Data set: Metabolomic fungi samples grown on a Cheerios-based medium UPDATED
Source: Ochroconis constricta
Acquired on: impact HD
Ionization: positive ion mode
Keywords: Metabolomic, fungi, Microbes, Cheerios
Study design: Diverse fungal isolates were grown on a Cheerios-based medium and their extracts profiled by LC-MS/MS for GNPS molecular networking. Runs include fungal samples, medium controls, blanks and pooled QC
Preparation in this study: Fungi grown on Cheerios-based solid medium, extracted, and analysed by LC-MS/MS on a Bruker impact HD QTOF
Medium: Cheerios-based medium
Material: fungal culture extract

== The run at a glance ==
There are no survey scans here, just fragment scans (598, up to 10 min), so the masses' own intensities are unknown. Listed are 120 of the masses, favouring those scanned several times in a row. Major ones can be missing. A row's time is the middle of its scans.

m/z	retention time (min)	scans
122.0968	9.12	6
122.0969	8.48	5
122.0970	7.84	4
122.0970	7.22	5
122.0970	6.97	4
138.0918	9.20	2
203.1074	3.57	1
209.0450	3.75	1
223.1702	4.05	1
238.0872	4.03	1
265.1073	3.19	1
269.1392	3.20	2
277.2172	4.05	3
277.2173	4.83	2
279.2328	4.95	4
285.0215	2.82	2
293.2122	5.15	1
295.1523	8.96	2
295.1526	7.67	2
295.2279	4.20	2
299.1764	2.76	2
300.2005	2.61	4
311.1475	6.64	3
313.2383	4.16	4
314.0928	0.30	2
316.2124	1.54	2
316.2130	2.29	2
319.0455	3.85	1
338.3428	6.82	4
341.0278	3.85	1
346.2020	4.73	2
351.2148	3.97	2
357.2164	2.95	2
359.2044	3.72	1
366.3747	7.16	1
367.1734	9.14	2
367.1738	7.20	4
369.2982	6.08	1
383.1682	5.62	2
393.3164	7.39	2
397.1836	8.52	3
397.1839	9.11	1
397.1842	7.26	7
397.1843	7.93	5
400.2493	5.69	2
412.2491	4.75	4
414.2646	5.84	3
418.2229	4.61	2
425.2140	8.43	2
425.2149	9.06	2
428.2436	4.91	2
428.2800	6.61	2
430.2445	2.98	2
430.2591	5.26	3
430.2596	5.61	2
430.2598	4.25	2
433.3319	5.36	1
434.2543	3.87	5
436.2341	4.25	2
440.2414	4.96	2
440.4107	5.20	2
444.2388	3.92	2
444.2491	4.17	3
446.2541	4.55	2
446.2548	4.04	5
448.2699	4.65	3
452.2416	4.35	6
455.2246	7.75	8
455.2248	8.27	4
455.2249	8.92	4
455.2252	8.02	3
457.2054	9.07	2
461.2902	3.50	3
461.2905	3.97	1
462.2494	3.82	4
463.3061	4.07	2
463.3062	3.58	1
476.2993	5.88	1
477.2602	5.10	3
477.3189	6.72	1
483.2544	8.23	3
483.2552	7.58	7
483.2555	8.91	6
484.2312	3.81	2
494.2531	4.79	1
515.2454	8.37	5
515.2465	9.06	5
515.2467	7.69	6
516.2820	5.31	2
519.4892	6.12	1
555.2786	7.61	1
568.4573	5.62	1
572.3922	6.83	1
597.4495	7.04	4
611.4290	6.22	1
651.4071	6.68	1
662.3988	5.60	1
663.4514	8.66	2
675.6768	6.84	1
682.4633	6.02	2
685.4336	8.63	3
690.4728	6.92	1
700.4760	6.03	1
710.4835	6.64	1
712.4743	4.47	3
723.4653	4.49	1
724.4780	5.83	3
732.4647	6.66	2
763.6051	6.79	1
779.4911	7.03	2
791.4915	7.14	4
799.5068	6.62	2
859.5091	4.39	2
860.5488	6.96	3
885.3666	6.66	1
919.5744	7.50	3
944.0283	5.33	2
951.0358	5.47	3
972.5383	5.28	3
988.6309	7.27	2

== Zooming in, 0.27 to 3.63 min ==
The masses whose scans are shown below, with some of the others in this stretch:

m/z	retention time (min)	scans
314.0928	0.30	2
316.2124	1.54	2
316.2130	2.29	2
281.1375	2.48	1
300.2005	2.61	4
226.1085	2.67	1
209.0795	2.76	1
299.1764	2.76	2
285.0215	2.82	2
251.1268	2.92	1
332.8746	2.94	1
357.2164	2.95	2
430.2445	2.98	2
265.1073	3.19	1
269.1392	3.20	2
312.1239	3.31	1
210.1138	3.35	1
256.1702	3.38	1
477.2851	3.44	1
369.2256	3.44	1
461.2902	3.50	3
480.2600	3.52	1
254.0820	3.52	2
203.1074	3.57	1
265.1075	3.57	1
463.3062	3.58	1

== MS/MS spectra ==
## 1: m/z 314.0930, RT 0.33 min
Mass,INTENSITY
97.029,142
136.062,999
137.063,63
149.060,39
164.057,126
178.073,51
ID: Putatively 5'-Deoxy-5'-(methylsulfinyl)adenosine (C11H15N5O4S, [M+H]+): C(C1OC(n2cnc3c(N)ncnc32)C(O)C1O)S(C)=O. (Nucleosides, nucleotides, and analogues > 5'-deoxyribonucleosides).
Peak assignments:
178.073 = C7H8N5O+
164.057 = C6H6N5O+
136.062 = C5H6N5+ protonated adenine
97.029 = C5H5O2+

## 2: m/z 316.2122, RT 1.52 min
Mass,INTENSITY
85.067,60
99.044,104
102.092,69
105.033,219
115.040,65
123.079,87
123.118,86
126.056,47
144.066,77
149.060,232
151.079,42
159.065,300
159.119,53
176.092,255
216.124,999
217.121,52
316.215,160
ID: Ion C16H30NO5+, likely [M+H]+ of C16H29NO5; structure open.
Structure candidates for C16H29NO5 [M+H]+, most likely first:
62% COC(=O)CCC(=O)OCCN1C(C)(C)CC(O)CC1(C)C
6% C=C(CC(=O)OC)OOCCN1C(C)(C)CC(O)CC1(C)C
3% COC(=O)CCC(=O)OCCN1C(C)(C)CCC(O)C1(C)C
29% other
Peak assignments:
316.215 = precursor
216.124 = C10H18NO4+
176.092 = C7H14NO4+
149.060 = C9H9O2+
144.066 = C6H10NO3+
126.056 = C6H8NO2+
123.118 = C9H15+
115.040 = C5H7O3+
105.033 = C7H5O+
102.092 = C5H12NO+
99.044 = C5H7O2+

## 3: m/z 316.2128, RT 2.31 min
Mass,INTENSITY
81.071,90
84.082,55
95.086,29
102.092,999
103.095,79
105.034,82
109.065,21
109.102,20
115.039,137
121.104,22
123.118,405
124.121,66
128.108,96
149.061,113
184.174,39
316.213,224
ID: Ion C16H30NO5+, likely [M+H]+ of C16H29NO5; structure open. Likely class: Fatty Acyls.
Structure candidates for C16H29NO5 [M+H]+, most likely first:
11% COC(=O)CCC(=O)OCCN1C(C)(C)CC(O)CC1(C)C
3% CC1(C)CC(OC(=O)CCCC(=O)O)CC(C)(C)N1CCO (in silico)
3% COC(=O)CCC(=O)OC1CC(C)(C)N(CCO)C(C)(C)C1 (in silico)
83% other
Peak assignments:
316.213 = precursor
149.061 = C9H9O2+
128.108 = C7H14NO+
123.118 = C9H15+
115.039 = C5H7O3+
105.034 = C7H5O+
102.092 = C5H12NO+
84.082 = C5H10N+
81.071 = C6H9+

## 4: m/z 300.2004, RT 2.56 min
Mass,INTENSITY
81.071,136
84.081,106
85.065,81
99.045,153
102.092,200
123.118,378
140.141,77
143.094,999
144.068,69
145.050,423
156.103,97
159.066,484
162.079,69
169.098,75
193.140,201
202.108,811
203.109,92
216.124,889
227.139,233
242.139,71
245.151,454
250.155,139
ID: Low-mass fragments fit 156.103 C8H14NO2+, 123.118 C9H15+, 102.092 C5H12NO+, 99.045 C5H7O2+, 85.065 C5H9O+, 84.081 C5H10N+, 81.071 C6H9+.

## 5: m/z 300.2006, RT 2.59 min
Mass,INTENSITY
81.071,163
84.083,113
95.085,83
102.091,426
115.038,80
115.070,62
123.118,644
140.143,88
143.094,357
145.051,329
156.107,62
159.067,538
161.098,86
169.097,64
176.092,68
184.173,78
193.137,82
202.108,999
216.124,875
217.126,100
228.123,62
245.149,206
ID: Low-mass fragments fit 123.118 C9H15+, 81.071 C6H9+.

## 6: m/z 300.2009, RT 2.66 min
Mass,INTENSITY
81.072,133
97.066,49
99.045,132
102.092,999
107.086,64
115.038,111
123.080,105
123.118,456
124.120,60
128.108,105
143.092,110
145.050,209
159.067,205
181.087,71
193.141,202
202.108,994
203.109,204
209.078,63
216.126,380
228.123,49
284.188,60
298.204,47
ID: Reads as magnesium adduct ion (MgC12H31NO4Na+).

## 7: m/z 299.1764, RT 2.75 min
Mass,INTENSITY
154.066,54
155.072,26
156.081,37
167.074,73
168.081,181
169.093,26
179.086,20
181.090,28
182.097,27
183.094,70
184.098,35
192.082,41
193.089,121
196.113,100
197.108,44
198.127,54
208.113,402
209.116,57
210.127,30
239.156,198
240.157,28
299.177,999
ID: Roquefortine A, C18H22N2O2, [M+H]+, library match (level 2). SMILES CC(=O)OC1C(C)CN(C)C2Cc3c[nH]c4cccc(c34)C12. Class: Alkaloids and derivatives / Ergoline and derivatives.
Peak assignments:
299.177 = precursor
239.156 = C16H19N2+ (piece *C1C(C)CN(C)C2Cc3c[nH]c4cccc(c34)C12)
208.113 = C15H14N+
197.108 = C13H13N2+
196.113 = C14H14N+
193.089 = C14H11N+•
183.094 = C12H11N2+
182.097 = C13H12N+
179.086 = C14H11+
168.081 = C12H10N+
167.074 = C12H9N+•
156.081 = C11H10N+
154.066 = C11H8N+

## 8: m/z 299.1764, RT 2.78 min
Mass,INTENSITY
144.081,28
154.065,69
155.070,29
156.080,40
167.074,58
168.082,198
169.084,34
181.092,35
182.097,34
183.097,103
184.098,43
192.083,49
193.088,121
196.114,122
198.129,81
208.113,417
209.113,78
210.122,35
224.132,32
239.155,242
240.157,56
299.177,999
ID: Ion formula C18H23N2O2+; adduct and structure open. Likely class: Ergoline and derivatives.
Peak assignments:
299.177 = precursor
239.155 = C16H19N2+
208.113 = C15H14N+
198.129 = C14H16N+
196.114 = C14H14N+
182.097 = C13H12N+
168.082 = C12H10N+
167.074 = C12H9N+•
154.065 = C11H8N+
144.081 = C10H10N+

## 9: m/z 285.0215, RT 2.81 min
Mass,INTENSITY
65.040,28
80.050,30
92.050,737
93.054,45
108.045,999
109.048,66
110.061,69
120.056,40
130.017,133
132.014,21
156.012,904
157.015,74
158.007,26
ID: Putatively Sulfachloropyridazine (C10H9ClN4O2S, [M+H]+): Clc1ccc(NS(=O)(=O)c2ccc(N)cc2)nn1 Stereochemistry is not determined. Belongs to Benzenoids > Benzene and substituted derivatives.
Peak assignments:
156.012 = C6H6NO2S+ (piece *S(=O)(=O)c1ccc(N)cc1)
130.017 = C4H5ClN3+ (piece *Nc1ccc(Cl)nn1)
120.056 = C6H6N3+
110.061 = C6H8NO+
108.045 = C6H6NO+
92.050 = C6H6N+ (piece *c1ccc(N)cc1)
80.050 = C5H6N+
65.040 = C5H5+

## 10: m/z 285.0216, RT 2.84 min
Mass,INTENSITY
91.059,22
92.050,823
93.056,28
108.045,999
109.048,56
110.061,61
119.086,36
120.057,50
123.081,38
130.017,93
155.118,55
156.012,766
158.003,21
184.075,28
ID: C10H9ClN4O2S, seen as [M+H]+. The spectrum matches Sulfachloropyridazine, Nc1ccc(S(=O)(=O)Nc2ccc(Cl)nn2)cc1 (MSI level 2). (Benzenoids / Benzene and substituted derivatives).
Peak assignments:
156.012 = C6H6NO2S+ (piece *S(=O)(=O)c1ccc(N)cc1)
130.017 = C4H5ClN3+ (piece *Nc1ccc(Cl)nn1)
120.057 = C6H6N3+
110.061 = C6H8NO+
108.045 = C6H6NO+
92.050 = C6H6N+ (piece *c1ccc(N)cc1)

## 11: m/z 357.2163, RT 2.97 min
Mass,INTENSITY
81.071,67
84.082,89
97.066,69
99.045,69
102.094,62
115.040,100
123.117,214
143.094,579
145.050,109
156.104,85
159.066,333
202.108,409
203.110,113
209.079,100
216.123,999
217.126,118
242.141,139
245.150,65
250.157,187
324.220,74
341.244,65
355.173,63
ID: Reads as magnesium adduct ion (MgC17H34N2O2Cl+).

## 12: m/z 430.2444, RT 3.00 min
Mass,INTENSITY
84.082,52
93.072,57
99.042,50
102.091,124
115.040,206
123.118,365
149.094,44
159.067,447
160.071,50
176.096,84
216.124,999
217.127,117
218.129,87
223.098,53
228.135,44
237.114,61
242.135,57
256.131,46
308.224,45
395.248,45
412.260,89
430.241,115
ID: Likely COC(=O)CCC(=O)OCCN1C(C)(C)CC(OC(=O)CCC(=O)OC)CC1(C)C (C21H35NO8, [M+H]+). Likely class: Carboxylic acids and derivatives.
Structure candidates for C21H35NO8 [M+H]+, most likely first:
77% COC(=O)CCC(=O)OCCN1C(C)(C)CC(OC(=O)CCC(=O)OC)CC1(C)C
23% other
Peak assignments:
430.241 = precursor
308.224 = C18H30NO3+
237.114 = C13H17O4+
223.098 = C12H15O4+
216.124 = C10H18NO4+
159.067 = C7H11O4+ (piece *CCOC(=O)CCC(=O)OC)
123.118 = C9H15+
115.040 = C5H7O3+ (piece *C(=O)CCC(=O)OC)
84.082 = C5H10N+ tetrahydropyridinium (piperidine type)

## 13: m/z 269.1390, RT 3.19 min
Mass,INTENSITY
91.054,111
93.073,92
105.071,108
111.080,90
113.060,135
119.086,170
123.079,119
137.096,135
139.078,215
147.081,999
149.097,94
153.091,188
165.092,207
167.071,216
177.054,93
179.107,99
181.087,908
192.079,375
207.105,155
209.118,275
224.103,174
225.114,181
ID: Ion C14H21O5+, likely [M+H]+ of C14H20O5; structure open.
Structure candidates for C14H20O5 [M+H]+, most likely first:
12% COc1cc(C(C)=CC(C)(O)C(C)O)oc(=O)c1C
8% Chenopodolan A, COC1=C(C)OC2OC(C)=CC(C(C)(O)C(C)O)=C12
5% COc1c(C)c(C=CC(C)(O)C(C)O)oc(=O)c1C (in silico)
75% other
Peak assignments:
209.118 = C12H17O3+
192.079 = C11H12O3+•
181.087 = C10H13O3+
167.071 = C9H11O3+
165.092 = C10H13O2+
153.091 = C9H13O2+
149.097 = C10H13O+
147.081 = C10H11O+
137.096 = C9H13O+
119.086 = C9H11+
113.060 = C6H9O2+
111.080 = C7H11O+
105.071 = C8H9+
91.054 = C7H7+

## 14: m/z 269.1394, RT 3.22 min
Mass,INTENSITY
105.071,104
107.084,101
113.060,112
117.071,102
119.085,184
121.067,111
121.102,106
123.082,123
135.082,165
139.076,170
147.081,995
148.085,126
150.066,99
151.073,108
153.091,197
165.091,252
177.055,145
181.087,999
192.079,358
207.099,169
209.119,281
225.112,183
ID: Ion C14H21O5+, likely [M+H]+ of C14H20O5; structure open.
Structure candidates for C14H20O5 [M+H]+, most likely first:
12% COc1cc(C(C)=CC(C)(O)C(C)O)oc(=O)c1C
8% Chenopodolan A, COC1=C(C)OC2OC(C)=CC(C(C)(O)C(C)O)=C12
5% COc1c(C)c(C=CC(C)(O)C(C)O)oc(=O)c1C (in silico)
75% other
Peak assignments:
209.119 = C12H17O3+
192.079 = C11H12O3+•
181.087 = C10H13O3+
165.091 = C10H13O2+
153.091 = C9H13O2+
147.081 = C10H11O+
139.076 = C8H11O2+
123.082 = C8H11O+
121.102 = C9H13+
117.071 = C9H9+
113.060 = C6H9O2+
105.071 = C8H9+

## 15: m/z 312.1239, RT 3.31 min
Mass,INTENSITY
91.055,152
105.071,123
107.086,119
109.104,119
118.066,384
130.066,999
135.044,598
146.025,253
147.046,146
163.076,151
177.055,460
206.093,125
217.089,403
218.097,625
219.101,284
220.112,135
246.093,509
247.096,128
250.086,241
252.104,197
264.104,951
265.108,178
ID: Tentative composition C18H18NO4+.
Peak assignments:
264.104 = C17H14NO2+
252.104 = C16H14NO2+
246.093 = C17H12NO+
218.097 = C16H12N+
217.089 = C16H11N+•
177.055 = C10H9O3+
163.076 = C10H11O2+
135.044 = C8H7O2+
130.066 = C9H8N+
118.066 = C8H8N+
107.086 = C8H11+
105.071 = C8H9+
91.055 = C7H7+

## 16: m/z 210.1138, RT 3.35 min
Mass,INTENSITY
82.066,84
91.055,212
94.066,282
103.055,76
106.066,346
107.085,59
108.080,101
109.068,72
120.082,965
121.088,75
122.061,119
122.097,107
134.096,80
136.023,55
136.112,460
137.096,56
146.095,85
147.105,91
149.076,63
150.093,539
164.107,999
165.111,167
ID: Ion C11H16NO3+, likely [M+H]+ of C11H15NO3; structure open.
Peak assignments:
164.107 = C10H14NO+
150.093 = C9H12NO+
136.112 = C9H14N+
122.097 = C8H12N+
122.061 = C7H8NO+
120.082 = C8H10N+
107.085 = C8H11+
106.066 = C7H8N+
103.055 = C8H7+
94.066 = C6H8N+
91.055 = C7H7+
82.066 = C5H8N+

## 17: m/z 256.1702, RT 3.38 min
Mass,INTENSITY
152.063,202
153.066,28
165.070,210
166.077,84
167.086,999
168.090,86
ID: Ion formula C17H22NO+; adduct and structure open. Likely class: Benzene and substituted derivatives.
Peak assignments:
167.086 = C13H11+
152.063 = C12H8+•

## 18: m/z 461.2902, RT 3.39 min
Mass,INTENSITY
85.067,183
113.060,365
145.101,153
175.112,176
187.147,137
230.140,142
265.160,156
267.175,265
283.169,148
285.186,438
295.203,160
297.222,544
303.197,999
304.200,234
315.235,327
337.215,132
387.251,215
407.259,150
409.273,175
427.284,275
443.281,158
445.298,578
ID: Tentative composition C27H41O6+.

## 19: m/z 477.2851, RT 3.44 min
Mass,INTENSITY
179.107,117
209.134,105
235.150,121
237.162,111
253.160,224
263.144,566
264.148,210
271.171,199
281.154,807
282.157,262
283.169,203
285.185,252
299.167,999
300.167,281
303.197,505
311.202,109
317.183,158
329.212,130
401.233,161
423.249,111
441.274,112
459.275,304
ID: Ion formula C27H41O7+; adduct and structure open. A better scan would help confirm this.

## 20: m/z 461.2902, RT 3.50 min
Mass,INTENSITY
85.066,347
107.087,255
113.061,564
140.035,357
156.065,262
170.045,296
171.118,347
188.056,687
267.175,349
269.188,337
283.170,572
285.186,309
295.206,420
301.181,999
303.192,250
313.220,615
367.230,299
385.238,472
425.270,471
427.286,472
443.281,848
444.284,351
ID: Tentative composition C27H41O6+.
Peak assignments:
443.281 = C27H39O5+
425.270 = C27H37O4+
385.238 = C24H33O4+
367.230 = C24H31O3+
301.181 = C19H25O3+
295.206 = C21H27O+
285.186 = C19H25O2+
283.170 = C19H23O2+
267.175 = C19H23O+
171.118 = C13H15+
113.061 = C6H9O2+
107.087 = C8H11+
85.066 = C5H9O+

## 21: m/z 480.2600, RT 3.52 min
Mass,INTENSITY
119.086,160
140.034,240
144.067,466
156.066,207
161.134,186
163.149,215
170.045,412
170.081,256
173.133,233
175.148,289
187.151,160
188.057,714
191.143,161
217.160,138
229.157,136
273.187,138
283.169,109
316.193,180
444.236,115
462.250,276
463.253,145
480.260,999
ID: Tentative composition C25H38NO8+.
Peak assignments:
480.260 = precursor
462.250 = C25H36NO7+
316.193 = C19H26NO3+
273.187 = C18H25O2+
217.160 = C15H21O+
188.057 = C7H10NO5+
175.148 = C13H19+
173.133 = C13H17+
170.045 = C7H8NO4+
163.149 = C12H19+
161.134 = C12H17+
156.066 = C7H10NO3+
144.067 = C6H10NO3+
140.034 = C6H6NO3+
119.086 = C9H11+

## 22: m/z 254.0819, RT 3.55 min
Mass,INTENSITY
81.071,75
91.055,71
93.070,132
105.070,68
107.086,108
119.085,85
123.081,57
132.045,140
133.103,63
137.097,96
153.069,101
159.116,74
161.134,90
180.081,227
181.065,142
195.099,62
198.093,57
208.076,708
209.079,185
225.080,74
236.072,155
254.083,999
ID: Ion formula C15H12NO3+; adduct and structure open.
Peak assignments:
254.083 = precursor
236.072 = C15H10NO2+
225.080 = C14H11NO2+•
208.076 = C14H10NO+
198.093 = C13H12NO+
180.081 = C13H10N+
132.045 = C8H6NO+
91.055 = C7H7+

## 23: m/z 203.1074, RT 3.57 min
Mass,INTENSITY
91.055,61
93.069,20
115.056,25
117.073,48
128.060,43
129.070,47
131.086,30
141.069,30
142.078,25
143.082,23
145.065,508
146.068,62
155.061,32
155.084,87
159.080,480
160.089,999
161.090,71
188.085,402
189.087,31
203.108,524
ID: Ion formula C13H15O2+; adduct and structure open.
Structure candidates for C13H14O2 [M+H]+, most likely first:
15% 2,3,5,7-tetramethylchromen-4-one, Cc1cc(C)c2c(=O)c(C)c(C)oc2c1
9% 2,3,6,7-tetramethylchromen-4-one, Cc1cc2oc(C)c(C)c(=O)c2cc1C
76% other
Peak assignments:
203.108 = precursor
188.085 = C12H12O2+•
160.089 = C11H12O+•
159.080 = C11H11O+
145.065 = C10H9O+
129.070 = C10H9+
91.055 = C7H7+

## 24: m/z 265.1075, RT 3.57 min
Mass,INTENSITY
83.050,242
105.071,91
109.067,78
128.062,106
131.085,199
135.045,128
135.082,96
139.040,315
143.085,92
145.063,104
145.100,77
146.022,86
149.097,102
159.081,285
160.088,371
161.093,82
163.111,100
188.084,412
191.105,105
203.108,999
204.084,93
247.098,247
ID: Ion C14H17O5+, likely [M+H]+ of C14H16O5; structure open.
Structure candidates for C14H16O5 [M+H]+, most likely first:
19% Infectopyrone, COc1cc(C(C)=CC(C)=CC(=O)O)oc(=O)c1C
81% other
Peak assignments:
247.098 = C14H15O4+
203.108 = C13H15O2+
188.084 = C12H12O2+•
159.081 = C11H11O+
149.097 = C10H13O+
139.040 = C7H7O3+
135.082 = C9H11O+
135.045 = C8H7O2+
105.071 = C8H9+
83.050 = C5H7O+

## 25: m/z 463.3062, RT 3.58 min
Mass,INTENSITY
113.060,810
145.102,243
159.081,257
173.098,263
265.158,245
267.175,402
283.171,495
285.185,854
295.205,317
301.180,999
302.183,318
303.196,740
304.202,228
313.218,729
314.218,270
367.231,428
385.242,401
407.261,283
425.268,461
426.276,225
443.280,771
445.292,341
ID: Tentative composition C27H43O6+.

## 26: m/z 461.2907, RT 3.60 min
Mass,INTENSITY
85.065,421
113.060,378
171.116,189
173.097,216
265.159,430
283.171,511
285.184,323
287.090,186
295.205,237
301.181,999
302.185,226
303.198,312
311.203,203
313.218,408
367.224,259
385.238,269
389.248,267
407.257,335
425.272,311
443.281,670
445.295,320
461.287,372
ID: Ion C27H41O6+, likely [M+H]+ of C27H40O6; structure open. Likely class: Steroids and steroid derivatives.
Peak assignments:
461.287 = precursor
443.281 = C27H39O5+
425.272 = C27H37O4+
313.218 = C21H29O2+
311.203 = C21H27O2+
303.198 = C19H27O3+
301.181 = C19H25O3+
283.171 = C19H23O2+
173.097 = C12H13O+
113.060 = C6H9O2+
85.065 = C5H9O+

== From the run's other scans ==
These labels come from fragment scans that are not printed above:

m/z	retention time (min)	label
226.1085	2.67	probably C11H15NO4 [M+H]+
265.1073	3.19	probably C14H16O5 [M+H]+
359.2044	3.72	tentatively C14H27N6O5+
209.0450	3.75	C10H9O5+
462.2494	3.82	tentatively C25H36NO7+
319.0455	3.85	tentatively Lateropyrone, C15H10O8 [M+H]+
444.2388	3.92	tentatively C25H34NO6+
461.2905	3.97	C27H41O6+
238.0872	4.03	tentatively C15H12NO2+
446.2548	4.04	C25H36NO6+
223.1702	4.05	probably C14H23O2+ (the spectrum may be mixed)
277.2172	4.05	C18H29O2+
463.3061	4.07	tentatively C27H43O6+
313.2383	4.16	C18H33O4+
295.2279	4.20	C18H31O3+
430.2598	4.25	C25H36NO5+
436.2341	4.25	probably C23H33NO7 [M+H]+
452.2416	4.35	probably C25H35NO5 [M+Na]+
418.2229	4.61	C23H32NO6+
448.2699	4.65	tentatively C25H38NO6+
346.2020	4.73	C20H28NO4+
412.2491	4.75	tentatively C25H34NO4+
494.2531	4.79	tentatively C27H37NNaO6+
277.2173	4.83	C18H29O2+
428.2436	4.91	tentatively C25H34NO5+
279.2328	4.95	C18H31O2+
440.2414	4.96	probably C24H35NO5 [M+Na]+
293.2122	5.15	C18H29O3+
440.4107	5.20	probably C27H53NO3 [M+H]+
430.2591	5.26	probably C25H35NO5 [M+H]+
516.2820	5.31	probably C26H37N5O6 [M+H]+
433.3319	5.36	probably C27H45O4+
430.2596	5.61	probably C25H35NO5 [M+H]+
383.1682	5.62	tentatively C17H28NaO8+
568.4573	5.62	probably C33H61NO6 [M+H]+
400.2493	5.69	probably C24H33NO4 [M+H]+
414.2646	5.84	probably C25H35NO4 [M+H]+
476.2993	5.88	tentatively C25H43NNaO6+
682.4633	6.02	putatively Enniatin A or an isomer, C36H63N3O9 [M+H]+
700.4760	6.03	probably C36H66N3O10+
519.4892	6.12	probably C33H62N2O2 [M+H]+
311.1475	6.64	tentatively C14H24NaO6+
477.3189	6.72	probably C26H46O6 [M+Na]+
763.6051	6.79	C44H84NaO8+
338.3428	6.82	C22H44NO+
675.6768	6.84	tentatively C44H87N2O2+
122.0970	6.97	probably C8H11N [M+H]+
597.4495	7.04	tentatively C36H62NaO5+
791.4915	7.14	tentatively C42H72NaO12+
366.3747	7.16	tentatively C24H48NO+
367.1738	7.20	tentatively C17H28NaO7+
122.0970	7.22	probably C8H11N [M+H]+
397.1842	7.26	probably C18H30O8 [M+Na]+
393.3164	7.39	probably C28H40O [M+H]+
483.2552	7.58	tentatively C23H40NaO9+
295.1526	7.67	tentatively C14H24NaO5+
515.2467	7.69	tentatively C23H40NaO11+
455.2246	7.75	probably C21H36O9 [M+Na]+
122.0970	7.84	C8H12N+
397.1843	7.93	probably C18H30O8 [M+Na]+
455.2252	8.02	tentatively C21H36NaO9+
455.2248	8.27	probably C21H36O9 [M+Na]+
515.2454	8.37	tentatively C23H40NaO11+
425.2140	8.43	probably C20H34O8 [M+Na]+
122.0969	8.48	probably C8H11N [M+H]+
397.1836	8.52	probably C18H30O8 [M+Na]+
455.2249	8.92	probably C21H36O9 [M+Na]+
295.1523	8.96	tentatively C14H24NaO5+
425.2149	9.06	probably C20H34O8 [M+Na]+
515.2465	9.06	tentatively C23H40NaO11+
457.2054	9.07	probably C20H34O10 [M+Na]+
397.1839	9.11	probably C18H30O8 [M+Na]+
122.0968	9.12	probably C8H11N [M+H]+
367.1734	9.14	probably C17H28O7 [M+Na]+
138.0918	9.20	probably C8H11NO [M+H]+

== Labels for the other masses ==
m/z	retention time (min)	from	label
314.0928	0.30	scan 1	putatively 5'-Deoxy-5'-(methylsulfinyl)adenosine, C11H15N5O4S [M+H]+
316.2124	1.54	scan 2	probably C16H29NO5 [M+H]+
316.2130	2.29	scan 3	probably C16H29NO5 [M+H]+
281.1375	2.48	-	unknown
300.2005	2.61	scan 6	probably a magnesium adduct ion
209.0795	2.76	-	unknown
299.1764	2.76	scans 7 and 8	putatively Roquefortine A, C18H22N2O2 [M+H]+
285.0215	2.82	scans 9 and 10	putatively Sulfachloropyridazine, C10H9ClN4O2S [M+H]+, often an added standard
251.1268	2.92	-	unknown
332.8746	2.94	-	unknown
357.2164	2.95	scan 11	probably a magnesium adduct ion
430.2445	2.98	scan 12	likely COC(=O)CCC(=O)OCCN1C(C)(C)CC(OC(=O)CCC(=O)OC)CC1(C)C, C21H35NO8 [M+H]+, usually a lab contaminant
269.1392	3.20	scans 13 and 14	probably C14H20O5 [M+H]+
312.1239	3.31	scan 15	tentatively C18H18NO4+
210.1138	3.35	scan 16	probably C11H15NO3 [M+H]+
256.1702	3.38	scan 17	C17H22NO+
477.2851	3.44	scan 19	probably C27H41O7+
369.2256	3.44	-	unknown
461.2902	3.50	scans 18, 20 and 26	probably C27H40O6 [M+H]+
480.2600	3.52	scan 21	tentatively C25H38NO8+
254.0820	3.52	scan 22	C15H12NO3+
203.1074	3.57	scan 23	C13H15O2+
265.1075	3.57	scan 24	probably C14H16O5 [M+H]+
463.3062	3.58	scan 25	tentatively C27H43O6+
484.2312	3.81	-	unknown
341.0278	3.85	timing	probably [M+Na]+ of the molecule that gives 319.0455 (tentatively Lateropyrone)
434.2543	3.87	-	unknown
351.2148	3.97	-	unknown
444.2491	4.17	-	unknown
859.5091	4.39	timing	probably [2M+H]+ of the molecule that gives 452.2416 (C25H35NO5)
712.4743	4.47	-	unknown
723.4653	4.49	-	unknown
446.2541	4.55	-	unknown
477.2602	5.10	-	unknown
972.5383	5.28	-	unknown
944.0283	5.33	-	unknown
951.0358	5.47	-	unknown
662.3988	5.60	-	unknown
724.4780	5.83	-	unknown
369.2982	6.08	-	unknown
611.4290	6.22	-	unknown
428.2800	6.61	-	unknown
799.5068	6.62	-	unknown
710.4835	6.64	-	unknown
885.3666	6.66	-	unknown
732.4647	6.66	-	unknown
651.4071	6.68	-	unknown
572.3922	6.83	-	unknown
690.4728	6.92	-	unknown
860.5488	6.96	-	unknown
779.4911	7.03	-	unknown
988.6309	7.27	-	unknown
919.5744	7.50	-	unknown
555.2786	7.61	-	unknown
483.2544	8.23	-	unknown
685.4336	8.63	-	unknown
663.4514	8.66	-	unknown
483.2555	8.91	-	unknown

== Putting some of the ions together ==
- At 3.85 min, 2 masses probably come from one molecule, tentatively Lateropyrone (C15H10O8): 319.0455 [M+H]+ and 341.0278 [M+Na]+.
- At 4.35 min, 2 masses probably come from one molecule, C25H35NO5: 452.2416 [M+Na]+ and 859.5091 [2M+H]+.